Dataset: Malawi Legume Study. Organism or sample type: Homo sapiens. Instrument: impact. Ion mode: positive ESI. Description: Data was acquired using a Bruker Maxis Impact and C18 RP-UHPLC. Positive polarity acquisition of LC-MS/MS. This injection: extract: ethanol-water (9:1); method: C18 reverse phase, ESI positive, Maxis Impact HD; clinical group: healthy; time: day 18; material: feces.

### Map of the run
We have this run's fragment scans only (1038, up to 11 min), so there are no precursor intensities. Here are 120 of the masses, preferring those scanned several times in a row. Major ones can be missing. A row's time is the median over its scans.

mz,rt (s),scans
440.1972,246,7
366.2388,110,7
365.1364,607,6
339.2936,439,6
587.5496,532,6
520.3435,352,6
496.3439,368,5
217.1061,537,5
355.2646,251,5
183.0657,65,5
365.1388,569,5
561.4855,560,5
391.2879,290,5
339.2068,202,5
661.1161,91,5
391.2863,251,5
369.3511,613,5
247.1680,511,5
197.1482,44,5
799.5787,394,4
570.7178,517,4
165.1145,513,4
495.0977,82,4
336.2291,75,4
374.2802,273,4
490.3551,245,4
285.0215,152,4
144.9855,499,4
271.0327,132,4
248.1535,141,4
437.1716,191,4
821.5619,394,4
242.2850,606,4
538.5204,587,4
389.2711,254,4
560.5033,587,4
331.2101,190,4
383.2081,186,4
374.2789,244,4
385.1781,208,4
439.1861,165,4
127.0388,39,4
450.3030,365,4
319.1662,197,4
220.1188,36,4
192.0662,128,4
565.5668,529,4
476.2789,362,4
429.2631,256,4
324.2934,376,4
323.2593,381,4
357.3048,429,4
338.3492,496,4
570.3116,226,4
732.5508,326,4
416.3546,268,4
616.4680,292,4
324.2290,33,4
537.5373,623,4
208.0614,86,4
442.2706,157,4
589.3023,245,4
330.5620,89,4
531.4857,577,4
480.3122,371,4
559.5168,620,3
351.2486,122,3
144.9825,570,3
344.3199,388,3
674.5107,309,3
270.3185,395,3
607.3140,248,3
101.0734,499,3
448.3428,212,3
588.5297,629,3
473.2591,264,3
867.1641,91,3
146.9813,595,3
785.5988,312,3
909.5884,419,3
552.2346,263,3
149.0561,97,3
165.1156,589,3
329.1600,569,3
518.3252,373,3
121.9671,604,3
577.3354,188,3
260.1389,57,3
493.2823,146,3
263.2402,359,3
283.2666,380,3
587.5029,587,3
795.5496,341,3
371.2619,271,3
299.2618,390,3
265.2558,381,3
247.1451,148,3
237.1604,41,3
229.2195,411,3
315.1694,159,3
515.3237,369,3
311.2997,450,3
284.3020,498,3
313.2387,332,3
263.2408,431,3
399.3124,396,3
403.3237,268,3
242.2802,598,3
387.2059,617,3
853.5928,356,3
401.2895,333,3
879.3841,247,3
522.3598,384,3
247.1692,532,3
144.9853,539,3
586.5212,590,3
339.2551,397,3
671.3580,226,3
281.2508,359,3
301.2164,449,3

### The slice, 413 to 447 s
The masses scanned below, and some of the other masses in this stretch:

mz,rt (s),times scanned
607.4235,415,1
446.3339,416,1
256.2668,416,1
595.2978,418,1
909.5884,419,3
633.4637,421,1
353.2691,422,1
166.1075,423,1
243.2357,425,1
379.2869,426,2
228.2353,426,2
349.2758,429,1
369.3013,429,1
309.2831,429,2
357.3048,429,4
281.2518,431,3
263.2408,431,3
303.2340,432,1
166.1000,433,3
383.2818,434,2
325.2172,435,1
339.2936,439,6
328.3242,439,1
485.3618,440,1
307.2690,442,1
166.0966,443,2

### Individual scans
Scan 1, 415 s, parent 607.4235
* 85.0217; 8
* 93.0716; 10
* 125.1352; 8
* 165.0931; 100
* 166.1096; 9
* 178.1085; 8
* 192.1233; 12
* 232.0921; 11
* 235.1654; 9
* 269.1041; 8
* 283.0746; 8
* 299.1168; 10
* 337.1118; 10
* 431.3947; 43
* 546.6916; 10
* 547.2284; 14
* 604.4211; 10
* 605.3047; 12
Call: Best ion formula, uncertain: C35H59O8+. This scan alone may not settle the call. Some main peaks are unassigned, so the spectrum may be mixed.

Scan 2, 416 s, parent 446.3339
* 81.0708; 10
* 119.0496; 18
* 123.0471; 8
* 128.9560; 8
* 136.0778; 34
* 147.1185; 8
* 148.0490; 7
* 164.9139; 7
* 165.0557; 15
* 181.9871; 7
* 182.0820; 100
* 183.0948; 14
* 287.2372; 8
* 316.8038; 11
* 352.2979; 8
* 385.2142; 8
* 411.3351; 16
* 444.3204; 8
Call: Low-mass fragments fit 81.0708 C6H9+.

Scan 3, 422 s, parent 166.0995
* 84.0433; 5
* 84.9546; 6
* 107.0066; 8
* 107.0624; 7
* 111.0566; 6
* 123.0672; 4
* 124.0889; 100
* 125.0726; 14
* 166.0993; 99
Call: Mass differences fit C2H2O to 124.0889. Low-mass fragments fit 111.0566 C5H7N2O+.

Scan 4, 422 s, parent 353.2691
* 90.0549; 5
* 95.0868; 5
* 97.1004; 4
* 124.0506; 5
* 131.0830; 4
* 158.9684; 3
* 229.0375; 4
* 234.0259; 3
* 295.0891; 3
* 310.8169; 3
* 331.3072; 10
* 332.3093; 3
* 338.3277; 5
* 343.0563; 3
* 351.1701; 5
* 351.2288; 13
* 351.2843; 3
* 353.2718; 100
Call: Best ion formula, uncertain: C21H37O4+. This scan alone may not settle the call.

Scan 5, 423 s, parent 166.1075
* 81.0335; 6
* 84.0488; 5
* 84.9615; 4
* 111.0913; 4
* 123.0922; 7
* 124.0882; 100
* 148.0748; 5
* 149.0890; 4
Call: Formula candidates: C7H12N5+, score 0.28. Low-mass fragments fit 123.0922 C7H11N2+.

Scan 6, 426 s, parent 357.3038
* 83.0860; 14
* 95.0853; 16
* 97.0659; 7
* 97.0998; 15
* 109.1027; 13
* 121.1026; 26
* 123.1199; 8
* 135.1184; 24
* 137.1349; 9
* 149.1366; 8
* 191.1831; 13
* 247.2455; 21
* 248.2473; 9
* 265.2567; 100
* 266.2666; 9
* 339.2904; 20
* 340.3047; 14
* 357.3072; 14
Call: Low-mass fragments fit 97.0659 C6H9O+, 95.0853 C7H11+, 83.0860 C6H11+.

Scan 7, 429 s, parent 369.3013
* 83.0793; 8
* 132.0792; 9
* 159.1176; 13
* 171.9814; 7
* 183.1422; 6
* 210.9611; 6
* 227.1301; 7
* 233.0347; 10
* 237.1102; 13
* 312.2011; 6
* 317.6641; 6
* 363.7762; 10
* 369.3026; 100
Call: Best ion formula, uncertain: C22H41O4+. This scan alone may not settle the call.

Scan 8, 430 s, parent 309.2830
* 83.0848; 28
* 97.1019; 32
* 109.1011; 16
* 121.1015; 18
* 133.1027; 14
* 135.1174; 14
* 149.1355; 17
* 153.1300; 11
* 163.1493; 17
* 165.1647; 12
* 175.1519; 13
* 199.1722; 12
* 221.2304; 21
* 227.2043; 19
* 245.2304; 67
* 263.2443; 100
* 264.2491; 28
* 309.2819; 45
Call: Low-mass fragments fit 109.1011 C8H13+, 97.1019 C7H13+, 83.0848 C6H11+.

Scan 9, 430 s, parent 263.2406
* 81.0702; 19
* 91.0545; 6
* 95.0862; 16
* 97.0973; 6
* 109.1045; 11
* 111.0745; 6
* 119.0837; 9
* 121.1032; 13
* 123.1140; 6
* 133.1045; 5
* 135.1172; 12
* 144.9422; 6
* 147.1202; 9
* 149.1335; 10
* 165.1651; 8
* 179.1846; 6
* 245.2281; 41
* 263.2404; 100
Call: Unassigned.

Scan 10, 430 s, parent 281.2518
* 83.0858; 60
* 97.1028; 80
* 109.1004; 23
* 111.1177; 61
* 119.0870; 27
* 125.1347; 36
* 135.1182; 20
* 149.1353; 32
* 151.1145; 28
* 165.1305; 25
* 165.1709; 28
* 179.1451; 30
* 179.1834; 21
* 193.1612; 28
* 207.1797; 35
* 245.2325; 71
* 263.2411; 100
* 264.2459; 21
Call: Mass differences fit H2O to 263.2411.

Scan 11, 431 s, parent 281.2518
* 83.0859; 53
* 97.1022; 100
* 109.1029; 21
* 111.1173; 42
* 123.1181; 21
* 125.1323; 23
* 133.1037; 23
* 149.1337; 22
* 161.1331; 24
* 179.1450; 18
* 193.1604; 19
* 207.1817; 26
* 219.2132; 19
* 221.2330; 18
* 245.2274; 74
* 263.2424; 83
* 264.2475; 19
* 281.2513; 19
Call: Mass differences fit H2O to 263.2424.

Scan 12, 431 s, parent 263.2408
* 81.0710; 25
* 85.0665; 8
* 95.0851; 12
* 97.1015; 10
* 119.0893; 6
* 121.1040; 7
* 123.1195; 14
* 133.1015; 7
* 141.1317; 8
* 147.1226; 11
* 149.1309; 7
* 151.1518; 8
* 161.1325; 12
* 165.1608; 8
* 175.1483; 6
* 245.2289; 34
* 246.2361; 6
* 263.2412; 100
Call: Mass differences fit H2O to 245.2289.

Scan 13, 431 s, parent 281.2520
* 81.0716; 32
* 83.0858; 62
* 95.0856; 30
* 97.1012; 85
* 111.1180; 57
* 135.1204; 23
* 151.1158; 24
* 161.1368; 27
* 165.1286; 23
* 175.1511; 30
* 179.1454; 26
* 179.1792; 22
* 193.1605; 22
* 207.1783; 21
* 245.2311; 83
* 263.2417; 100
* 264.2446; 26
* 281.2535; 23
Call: Mass differences fit H2O to 263.2417, 2 H2O to 245.2311.

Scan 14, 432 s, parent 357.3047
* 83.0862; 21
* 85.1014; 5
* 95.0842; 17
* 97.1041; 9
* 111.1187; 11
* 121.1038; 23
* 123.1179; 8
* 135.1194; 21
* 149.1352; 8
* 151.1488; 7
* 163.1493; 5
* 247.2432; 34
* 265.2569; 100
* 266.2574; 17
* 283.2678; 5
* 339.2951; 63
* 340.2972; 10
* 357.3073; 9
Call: Mass differences fit H2O to 339.2951. Low-mass fragments fit 151.1488 C11H19+, 123.1179 C9H15+, 85.1014 C6H13+, 83.0862 C6H11+.

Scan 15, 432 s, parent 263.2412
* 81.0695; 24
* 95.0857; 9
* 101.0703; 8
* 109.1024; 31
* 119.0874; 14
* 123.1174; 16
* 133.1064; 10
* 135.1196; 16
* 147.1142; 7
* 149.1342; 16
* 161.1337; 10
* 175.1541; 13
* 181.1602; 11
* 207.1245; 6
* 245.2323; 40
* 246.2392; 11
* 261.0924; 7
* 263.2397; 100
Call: Unknown.

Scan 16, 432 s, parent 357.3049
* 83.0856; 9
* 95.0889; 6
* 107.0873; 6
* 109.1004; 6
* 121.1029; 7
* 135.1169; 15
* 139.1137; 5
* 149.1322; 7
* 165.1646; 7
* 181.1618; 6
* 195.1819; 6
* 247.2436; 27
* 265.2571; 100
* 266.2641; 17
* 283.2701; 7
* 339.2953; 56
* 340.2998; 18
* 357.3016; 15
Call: Mass differences fit H2O to 339.2953. Low-mass fragments fit 165.1646 C12H21+, 149.1322 C11H17+, 135.1169 C10H15+, 83.0856 C6H11+.

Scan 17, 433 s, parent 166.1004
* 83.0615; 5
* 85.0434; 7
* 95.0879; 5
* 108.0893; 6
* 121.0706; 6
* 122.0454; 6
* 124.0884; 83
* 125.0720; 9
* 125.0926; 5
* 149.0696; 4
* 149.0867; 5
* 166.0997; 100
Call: Low-mass fragments fit 125.0720 C6H9N2O+, 83.0615 C4H7N2+.

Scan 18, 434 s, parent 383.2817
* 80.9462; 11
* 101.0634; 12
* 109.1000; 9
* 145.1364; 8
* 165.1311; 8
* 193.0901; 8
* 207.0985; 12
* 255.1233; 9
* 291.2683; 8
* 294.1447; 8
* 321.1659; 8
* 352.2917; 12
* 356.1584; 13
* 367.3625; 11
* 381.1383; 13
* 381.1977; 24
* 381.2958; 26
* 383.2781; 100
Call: Best ion formula, uncertain: C22H39O5+. This scan alone may not settle the call. Some main peaks are unassigned, so the spectrum may be mixed.

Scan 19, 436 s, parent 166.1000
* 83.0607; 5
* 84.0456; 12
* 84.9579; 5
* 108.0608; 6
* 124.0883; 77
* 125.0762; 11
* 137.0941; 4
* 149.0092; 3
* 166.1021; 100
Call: Mass differences fit C2H2O to 124.0883. Low-mass fragments fit 84.0456 C4H6NO+. Possible markers: 84.0456 (glutamate or glutamine fragment).

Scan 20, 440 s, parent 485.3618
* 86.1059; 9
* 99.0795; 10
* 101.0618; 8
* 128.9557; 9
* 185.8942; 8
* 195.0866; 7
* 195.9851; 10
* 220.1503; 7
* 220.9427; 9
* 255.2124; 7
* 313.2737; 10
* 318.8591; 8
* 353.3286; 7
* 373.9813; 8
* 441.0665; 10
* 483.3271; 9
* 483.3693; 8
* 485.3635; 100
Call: Best ion formula, uncertain: C31H49O4+. This scan alone may not settle the call.

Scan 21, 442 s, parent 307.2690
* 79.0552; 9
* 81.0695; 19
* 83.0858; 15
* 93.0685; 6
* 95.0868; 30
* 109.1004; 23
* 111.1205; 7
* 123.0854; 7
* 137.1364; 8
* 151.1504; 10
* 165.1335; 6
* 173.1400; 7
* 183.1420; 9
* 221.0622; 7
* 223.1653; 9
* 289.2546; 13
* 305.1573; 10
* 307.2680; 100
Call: Formula candidates: C14H35N4O3+, score 0.21. Low-mass fragments fit 95.0868 C7H11+, 83.0858 C6H11+, 81.0695 C6H9+, 79.0552 C6H7+.

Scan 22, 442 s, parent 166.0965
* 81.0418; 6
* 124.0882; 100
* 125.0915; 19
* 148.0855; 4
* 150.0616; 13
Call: Formula candidates: C8H12N3O+, score 0.09.

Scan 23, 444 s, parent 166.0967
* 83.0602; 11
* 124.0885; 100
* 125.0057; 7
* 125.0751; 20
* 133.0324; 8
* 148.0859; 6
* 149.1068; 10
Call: Formula candidates: C8H12N3O+, score 0.56. If right, neutral C8H11N3O, [M+H]+. Under C8H12N3O+: assigned product ions: 148.0859 C8H10N3+, 83.0602 C4H7N2+.

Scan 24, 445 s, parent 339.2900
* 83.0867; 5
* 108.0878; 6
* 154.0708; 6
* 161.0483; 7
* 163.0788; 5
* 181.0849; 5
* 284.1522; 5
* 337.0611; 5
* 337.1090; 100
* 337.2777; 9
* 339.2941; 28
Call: Best ion formula, uncertain: C21H39O3+. This scan alone may not settle the call. Some main peaks are unassigned, so the spectrum may be mixed.

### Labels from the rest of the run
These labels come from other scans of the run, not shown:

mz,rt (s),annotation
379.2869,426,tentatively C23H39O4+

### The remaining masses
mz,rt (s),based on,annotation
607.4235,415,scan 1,tentatively C35H59O8+ (the spectrum may be mixed)
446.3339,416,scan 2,unassigned
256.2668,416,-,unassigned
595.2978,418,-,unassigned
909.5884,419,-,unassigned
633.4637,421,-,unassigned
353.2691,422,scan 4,tentatively C21H37O4+
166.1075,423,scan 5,unassigned
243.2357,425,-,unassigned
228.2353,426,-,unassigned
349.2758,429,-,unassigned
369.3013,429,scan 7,tentatively C22H41O4+
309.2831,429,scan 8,unassigned
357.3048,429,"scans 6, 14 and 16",unassigned
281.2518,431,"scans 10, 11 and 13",unassigned
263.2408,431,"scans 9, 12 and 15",unassigned
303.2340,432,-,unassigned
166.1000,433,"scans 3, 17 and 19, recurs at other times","unassigned (perhaps background, or a peak's tail)"
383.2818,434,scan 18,tentatively C22H39O5+ (the spectrum may be mixed)
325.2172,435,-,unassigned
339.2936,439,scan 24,tentatively C21H39O3+ (the spectrum may be mixed)
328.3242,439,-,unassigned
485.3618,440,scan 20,tentatively C31H49O4+
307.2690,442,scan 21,unassigned
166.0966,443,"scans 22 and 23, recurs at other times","unassigned (perhaps background, or a peak's tail)"